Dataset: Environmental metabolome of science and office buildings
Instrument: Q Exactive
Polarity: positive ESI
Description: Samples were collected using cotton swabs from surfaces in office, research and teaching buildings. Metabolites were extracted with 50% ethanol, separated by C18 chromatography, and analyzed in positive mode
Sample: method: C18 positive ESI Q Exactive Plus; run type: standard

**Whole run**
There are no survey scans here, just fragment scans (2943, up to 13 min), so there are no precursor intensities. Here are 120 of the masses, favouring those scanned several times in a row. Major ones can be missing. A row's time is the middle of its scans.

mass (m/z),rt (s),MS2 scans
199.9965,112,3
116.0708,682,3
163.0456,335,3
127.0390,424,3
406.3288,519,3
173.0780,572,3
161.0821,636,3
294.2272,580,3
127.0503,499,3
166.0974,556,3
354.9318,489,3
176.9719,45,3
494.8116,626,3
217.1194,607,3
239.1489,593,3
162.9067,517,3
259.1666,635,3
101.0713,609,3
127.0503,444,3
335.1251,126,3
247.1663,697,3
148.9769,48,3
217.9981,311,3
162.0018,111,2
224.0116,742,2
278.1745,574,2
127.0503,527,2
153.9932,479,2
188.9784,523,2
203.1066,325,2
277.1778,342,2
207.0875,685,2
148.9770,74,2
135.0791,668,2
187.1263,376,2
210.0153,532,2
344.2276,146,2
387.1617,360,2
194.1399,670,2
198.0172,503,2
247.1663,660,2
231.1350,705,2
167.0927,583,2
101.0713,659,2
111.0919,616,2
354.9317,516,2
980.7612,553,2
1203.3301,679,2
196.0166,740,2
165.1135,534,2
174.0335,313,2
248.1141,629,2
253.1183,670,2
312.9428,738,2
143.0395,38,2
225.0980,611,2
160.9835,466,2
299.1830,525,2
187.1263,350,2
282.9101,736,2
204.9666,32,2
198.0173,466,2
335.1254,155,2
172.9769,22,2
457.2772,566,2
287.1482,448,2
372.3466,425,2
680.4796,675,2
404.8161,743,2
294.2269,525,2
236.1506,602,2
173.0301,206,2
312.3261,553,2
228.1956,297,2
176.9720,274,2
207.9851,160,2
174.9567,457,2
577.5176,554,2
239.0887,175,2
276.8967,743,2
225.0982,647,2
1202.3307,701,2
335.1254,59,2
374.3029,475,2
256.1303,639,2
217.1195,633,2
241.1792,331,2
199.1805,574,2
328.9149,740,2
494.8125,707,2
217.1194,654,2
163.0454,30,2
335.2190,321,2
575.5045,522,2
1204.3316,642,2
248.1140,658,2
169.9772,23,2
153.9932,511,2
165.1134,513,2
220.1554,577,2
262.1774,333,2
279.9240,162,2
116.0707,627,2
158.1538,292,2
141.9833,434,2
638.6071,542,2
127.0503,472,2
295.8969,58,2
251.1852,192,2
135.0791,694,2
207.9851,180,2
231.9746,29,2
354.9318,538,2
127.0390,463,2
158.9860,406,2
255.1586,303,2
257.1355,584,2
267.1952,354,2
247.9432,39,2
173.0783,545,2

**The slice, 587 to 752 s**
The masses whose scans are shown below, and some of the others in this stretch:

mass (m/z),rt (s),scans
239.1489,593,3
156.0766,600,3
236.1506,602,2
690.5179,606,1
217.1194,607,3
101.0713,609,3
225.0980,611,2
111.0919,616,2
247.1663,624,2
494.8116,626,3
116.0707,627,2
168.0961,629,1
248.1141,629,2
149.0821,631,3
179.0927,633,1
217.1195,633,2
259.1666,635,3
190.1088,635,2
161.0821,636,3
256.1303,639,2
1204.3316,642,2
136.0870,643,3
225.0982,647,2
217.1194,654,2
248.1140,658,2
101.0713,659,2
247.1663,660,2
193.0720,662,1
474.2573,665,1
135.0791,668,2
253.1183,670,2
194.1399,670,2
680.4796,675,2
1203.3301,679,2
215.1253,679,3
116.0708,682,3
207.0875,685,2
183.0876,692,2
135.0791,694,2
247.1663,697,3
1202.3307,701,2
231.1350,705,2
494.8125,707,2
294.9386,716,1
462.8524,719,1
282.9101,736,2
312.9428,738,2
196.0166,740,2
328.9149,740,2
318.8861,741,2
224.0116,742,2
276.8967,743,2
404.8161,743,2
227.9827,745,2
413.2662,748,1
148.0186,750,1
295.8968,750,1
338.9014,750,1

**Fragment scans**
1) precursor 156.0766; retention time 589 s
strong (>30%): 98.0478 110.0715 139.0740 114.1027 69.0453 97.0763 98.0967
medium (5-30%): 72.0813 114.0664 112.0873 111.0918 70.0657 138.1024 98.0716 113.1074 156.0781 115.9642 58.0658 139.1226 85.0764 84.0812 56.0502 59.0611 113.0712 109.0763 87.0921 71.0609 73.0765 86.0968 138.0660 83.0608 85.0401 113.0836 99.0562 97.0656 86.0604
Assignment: Ion C6H10N3O2+, likely [M+H]+ of C6H9N3O2; structure open. (p = 0.78).
Structure candidates for C6H9N3O2 [M+H]+, most likely first: histidine, NC(Cc1c[nH]cn1)C(=O)O, p=22%; none of these, p=78%
Assigned peaks: 156.0781 precursor; 139.0740 C6H9N3O+•; 138.0660 C6H8N3O+; 114.0664 C4H8N3O+; 113.0712 C5H9N2O+; 112.0873 C5H10N3+; 110.0715 C5H8N3+; 99.0562 C4H7N2O+; 98.0716 C4H8N3+; 97.0763 C5H9N2+; 86.0604 C4H8NO+; 85.0764 C4H9N2+; 85.0401 C3H5N2O+; 84.0812 C5H10N+; 83.0608 C4H7N2+; 73.0765 C3H9N2+; 72.0813 C4H10N+; 71.0609 C3H7N2+; 70.0657 C4H8N+; 69.0453 C3H5N2+; 59.0611 C2H7N2+; 58.0658 C3H8N+; 56.0502 C3H6N+

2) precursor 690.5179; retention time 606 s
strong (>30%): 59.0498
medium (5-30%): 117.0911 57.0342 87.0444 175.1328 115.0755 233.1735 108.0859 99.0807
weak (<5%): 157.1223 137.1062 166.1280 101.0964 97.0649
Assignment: By mass alone: 117.0911 C6H13O2+, 115.0755 C6H11O2+, 99.0807 C6H11O+, 87.0444 C4H7O2+, 59.0498 C3H7O+, 57.0342 C3H5O+.

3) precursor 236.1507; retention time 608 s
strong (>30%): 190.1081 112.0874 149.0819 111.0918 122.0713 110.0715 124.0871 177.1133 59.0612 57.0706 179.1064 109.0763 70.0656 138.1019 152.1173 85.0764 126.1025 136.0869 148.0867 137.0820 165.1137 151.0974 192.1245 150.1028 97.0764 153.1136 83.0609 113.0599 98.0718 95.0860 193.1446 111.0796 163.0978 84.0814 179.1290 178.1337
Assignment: Losses from the precursor: HNCO to 193.1446, C2H6O to 190.1081. By mass alone: 165.1137 C8H13N4+, 163.0978 C8H11N4+, 153.1136 C7H13N4+, 150.1028 C8H12N3+, 148.0867 C8H10N3+, 136.0869 C7H10N3+, 126.1025 C6H12N3+, 124.0871 C6H10N3+, 122.0713 C6H8N3+, 112.0874 C5H10N3+, 111.0918 C6H11N2+, 110.0715 C5H8N3+, 109.0763 C6H9N2+, 97.0764 C5H9N2+, 85.0764 C4H9N2+, 84.0814 C5H10N+, 83.0609 C4H7N2+, 70.0656 C4H8N+, 57.0706 C4H9+. Often a marker: 110.0715 (histidine immonium), 84.0814 (lysine or pipecolate immonium), 70.0656 (proline immonium); isomers are possible.

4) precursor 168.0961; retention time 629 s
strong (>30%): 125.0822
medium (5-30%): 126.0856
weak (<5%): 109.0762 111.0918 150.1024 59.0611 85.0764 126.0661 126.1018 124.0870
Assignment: Ion C7H11N4O+, likely [M+H]+ of C7H10N4O; structure open. (p = 0.89) Likely class: Organonitrogen compounds. The selected precursor is its M+1 isotope peak.

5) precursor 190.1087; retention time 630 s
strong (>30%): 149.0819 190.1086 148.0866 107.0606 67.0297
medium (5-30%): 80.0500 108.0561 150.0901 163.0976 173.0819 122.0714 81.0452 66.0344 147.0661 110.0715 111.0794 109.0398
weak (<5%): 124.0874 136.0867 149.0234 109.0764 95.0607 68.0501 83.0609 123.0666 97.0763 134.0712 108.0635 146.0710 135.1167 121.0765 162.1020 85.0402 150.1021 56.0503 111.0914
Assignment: Composition C9H12N5+; not identified further. (p = 0.99).
Assigned peaks: 190.1086 precursor; 173.0819 C9H9N4+; 163.0976 C8H11N4+; 150.0901 C7H10N4+•; 149.0819 C7H9N4+; 148.0866 C8H10N3+; 147.0661 C7H7N4+; 136.0867 C7H10N3+; 124.0874 C6H10N3+; 122.0714 C6H8N3+; 110.0715 C5H8N3+; 109.0764 C6H9N2+; 108.0561 C5H6N3+; 107.0606 C6H7N2+; 95.0607 C5H7N2+; 81.0452 C4H5N2+; 80.0500 C5H6N+; 68.0501 C4H6N+; 67.0297 C3H3N2+; 66.0344 C4H4N+

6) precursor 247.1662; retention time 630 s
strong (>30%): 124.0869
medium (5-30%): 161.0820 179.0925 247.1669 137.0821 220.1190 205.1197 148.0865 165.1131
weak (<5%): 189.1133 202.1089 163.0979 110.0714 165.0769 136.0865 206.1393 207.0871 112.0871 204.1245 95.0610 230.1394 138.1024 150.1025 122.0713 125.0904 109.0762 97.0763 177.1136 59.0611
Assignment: Composition C12H19N6+; not identified further. Another ion of the same compound would help confirm this. (p = 0.95).
Assigned peaks: 247.1669 precursor; 205.1197 C9H13N6+; 202.1089 C10H12N5+; 189.1133 C10H13N4+; 165.1131 C8H13N4+; 161.0820 C8H9N4+; 148.0865 C8H10N3+; 137.0821 C6H9N4+; 124.0869 C6H10N3+

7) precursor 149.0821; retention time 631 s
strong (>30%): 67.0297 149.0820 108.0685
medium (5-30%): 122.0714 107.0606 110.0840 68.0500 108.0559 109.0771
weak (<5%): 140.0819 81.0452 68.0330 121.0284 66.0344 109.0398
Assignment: Composition C7H9N4+; not identified further. (p = 1.00).
Assigned peaks: 149.0820 precursor; 122.0714 C6H8N3+; 109.0771 C6H9N2+; 108.0685 C6H8N2+•; 108.0559 C5H6N3+; 107.0606 C6H7N2+; 68.0500 C4H6N+; 67.0297 C3H3N2+

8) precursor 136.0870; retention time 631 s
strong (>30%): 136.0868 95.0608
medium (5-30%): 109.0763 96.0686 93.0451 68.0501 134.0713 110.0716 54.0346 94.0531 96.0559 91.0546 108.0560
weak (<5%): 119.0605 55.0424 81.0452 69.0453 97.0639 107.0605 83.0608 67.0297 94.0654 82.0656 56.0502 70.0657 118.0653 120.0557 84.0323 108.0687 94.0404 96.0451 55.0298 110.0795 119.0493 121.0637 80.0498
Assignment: Composition C7H10N3+; not identified further. (p = 0.94).
Assigned peaks: 136.0868 precursor; 120.0557 C6H6N3+; 119.0605 C7H7N2+; 110.0716 C5H8N3+; 109.0763 C6H9N2+; 108.0560 C5H6N3+; 107.0605 C6H7N2+; 96.0559 C4H6N3+; 95.0608 C5H7N2+; 94.0654 C6H8N+; 94.0531 C5H6N2+•; 94.0404 C4H4N3+; 93.0451 C5H5N2+; 83.0608 C4H7N2+; 82.0656 C5H8N+; 81.0452 C4H5N2+; 70.0657 C4H8N+; 69.0453 C3H5N2+; 68.0501 C4H6N+; 67.0297 C3H3N2+; 56.0502 C3H6N+; 55.0298 C2H3N2+; 54.0346 C3H4N+

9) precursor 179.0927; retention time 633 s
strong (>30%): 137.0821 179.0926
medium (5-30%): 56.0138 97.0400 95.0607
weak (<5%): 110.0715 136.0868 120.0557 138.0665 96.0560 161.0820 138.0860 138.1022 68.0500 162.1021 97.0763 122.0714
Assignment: Best ion formula, uncertain: C8H11N4O+. (p = 0.80).
Assigned peaks: 179.0926 precursor; 137.0821 C6H9N4+; 136.0868 C7H10N3+; 120.0557 C6H6N3+; 110.0715 C5H8N3+; 97.0400 C4H5N2O+; 95.0607 C5H7N2+; 56.0138 C2H2NO+

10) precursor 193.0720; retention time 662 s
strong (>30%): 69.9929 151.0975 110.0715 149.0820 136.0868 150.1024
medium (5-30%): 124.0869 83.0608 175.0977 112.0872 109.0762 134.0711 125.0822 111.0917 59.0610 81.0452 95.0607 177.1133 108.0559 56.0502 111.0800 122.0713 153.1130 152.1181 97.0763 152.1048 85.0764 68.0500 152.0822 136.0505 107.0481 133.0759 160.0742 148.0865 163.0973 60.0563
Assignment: Best ion formula, uncertain: C8H9N4O2+. The call may need more than this one scan. (p = 0.81).
Assigned peaks: 149.0820 C7H9N4+; 136.0505 C6H6N3O+; 134.0711 C7H8N3+; 122.0713 C6H8N3+; 110.0715 C5H8N3+; 109.0762 C6H9N2+; 108.0559 C5H6N3+; 107.0481 C5H5N3+•; 97.0763 C5H9N2+; 95.0607 C5H7N2+; 83.0608 C4H7N2+; 81.0452 C4H5N2+; 69.9929 C2NO2+; 68.0500 C4H6N+; 56.0502 C3H6N+

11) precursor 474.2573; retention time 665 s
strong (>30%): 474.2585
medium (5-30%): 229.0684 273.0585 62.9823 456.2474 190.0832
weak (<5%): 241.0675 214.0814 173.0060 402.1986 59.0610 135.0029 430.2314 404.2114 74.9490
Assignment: Losses from the precursor: H2O to 456.2474. By mass alone: 59.0610 C2H7N2+.

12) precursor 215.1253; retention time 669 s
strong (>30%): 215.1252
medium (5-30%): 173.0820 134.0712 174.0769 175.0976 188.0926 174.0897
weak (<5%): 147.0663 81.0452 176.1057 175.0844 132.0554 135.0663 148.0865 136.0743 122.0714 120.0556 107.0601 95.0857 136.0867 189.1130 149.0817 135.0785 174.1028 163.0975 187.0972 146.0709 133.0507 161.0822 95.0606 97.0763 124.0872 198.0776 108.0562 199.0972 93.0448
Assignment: By mass alone: 136.0867 C7H10N3+, 134.0712 C7H8N3+, 124.0872 C6H10N3+, 122.0714 C6H8N3+, 120.0556 C6H6N3+, 107.0601 C6H7N2+, 97.0763 C5H9N2+, 95.0606 C5H7N2+, 93.0448 C5H5N2+, 81.0452 C4H5N2+.

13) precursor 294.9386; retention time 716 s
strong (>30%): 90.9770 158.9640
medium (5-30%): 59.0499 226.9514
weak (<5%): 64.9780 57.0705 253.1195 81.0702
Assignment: Likely salt cluster ion. (p = 0.80)

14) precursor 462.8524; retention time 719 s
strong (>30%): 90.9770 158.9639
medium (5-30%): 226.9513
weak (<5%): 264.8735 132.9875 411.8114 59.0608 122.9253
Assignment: Likely salt cluster ion: C4H8O10Cl2Na6K+. (p = 0.87)

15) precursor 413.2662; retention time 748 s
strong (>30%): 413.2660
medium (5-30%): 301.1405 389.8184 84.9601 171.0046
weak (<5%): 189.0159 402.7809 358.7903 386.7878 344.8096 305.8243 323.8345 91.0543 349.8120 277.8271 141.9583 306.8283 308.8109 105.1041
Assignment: [M+Na]+ of C24H38O4; a weak lead is Diisooctyl phthalate, CC(C)CCCCCOC(=O)c1ccccc1C(=O)OCCCCCC(C)C or something close to it. (p = 0.60).
Assigned peaks: 413.2660 precursor; 301.1405 C16H22NaO4+; 189.0159 C8H6NaO4+; 91.0543 C7H7+

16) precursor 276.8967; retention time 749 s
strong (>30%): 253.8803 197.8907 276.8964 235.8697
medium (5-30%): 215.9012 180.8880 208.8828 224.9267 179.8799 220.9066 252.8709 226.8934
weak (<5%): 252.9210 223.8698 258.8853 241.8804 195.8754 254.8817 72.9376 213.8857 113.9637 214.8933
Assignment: Likely inorganic or metal-containing ion. (p = 0.80)

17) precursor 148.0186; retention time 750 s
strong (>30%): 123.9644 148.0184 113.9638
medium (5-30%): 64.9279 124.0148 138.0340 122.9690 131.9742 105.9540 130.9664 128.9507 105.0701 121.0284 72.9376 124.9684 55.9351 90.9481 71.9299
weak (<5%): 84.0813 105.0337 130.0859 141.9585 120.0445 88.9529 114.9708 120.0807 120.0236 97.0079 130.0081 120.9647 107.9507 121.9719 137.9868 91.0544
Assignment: Likely inorganic or metal-containing ion. (p = 0.80)

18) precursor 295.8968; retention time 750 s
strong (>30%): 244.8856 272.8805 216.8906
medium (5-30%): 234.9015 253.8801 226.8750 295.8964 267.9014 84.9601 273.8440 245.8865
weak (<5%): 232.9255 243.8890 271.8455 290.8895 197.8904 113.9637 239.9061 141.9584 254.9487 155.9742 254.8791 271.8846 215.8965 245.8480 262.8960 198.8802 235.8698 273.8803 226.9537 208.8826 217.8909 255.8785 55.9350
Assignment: Likely inorganic or metal-containing ion. (p = 0.80)

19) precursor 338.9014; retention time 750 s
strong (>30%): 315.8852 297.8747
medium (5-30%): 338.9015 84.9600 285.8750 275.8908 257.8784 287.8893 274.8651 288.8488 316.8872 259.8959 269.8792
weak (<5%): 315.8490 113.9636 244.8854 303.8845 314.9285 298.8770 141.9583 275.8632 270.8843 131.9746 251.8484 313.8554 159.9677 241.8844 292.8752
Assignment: Likely inorganic or metal-containing ion. (p = 0.80)

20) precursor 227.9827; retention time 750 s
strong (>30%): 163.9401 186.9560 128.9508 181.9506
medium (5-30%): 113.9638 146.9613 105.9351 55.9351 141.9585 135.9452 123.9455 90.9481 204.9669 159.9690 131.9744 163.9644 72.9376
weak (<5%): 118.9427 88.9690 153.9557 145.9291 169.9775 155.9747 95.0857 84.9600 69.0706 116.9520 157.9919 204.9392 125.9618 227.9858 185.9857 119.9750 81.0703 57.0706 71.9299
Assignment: Likely inorganic or metal-containing ion. (p = 0.80)

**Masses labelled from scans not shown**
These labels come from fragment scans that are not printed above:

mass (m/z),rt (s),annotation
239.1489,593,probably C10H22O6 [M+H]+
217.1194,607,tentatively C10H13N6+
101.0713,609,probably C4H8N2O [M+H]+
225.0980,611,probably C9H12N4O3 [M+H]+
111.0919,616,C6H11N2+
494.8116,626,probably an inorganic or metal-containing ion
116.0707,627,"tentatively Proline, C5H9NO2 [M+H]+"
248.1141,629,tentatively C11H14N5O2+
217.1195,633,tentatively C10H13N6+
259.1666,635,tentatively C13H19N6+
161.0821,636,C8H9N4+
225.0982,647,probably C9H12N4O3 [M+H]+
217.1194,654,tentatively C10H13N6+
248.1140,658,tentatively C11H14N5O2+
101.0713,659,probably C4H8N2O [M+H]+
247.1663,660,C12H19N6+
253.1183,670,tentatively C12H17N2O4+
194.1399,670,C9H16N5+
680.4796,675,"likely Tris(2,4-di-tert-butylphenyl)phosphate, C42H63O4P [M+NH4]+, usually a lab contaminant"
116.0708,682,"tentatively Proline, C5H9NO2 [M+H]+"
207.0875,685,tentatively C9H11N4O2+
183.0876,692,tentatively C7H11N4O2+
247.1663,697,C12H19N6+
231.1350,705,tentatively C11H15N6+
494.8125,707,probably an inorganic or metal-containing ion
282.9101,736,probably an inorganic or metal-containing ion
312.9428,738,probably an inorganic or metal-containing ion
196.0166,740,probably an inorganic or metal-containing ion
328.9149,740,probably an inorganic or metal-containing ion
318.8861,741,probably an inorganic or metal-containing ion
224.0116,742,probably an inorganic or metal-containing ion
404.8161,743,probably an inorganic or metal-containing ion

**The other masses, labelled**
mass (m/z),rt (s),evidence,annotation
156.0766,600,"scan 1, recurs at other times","probably C6H9N3O2 [M+H]+ (perhaps background, or a peak's tail)"
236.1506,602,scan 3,unknown
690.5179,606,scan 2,unknown
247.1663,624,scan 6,probably C12H19N6+
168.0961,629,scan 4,perhaps an isotope peak of C7H11N4O+
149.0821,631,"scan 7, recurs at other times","C7H9N4+ (perhaps background, or a peak's tail)"
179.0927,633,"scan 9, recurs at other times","tentatively C8H11N4O+ (perhaps background, or a peak's tail)"
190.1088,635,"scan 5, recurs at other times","C9H12N5+ (perhaps background, or a peak's tail)"
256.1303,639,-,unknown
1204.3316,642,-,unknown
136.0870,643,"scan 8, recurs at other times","C7H10N3+ (perhaps background, or a peak's tail)"
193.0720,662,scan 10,tentatively C8H9N4O2+
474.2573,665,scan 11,unknown
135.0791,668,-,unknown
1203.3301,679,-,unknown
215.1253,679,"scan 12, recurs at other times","unknown (perhaps background, or a peak's tail)"
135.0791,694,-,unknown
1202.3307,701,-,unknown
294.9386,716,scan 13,probably a salt cluster ion
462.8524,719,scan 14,probably a salt cluster ion
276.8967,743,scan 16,probably an inorganic or metal-containing ion
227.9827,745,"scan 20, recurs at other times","probably an inorganic or metal-containing ion (perhaps background, or a peak's tail)"
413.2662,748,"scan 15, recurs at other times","tentatively Diisooctyl phthalate or an isomer, C24H38O4 [M+Na]+, usually a lab contaminant (perhaps background, or a peak's tail)"
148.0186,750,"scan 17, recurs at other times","probably an inorganic or metal-containing ion (perhaps background, or a peak's tail)"
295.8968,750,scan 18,probably an inorganic or metal-containing ion
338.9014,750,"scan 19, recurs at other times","probably an inorganic or metal-containing ion (perhaps background, or a peak's tail)"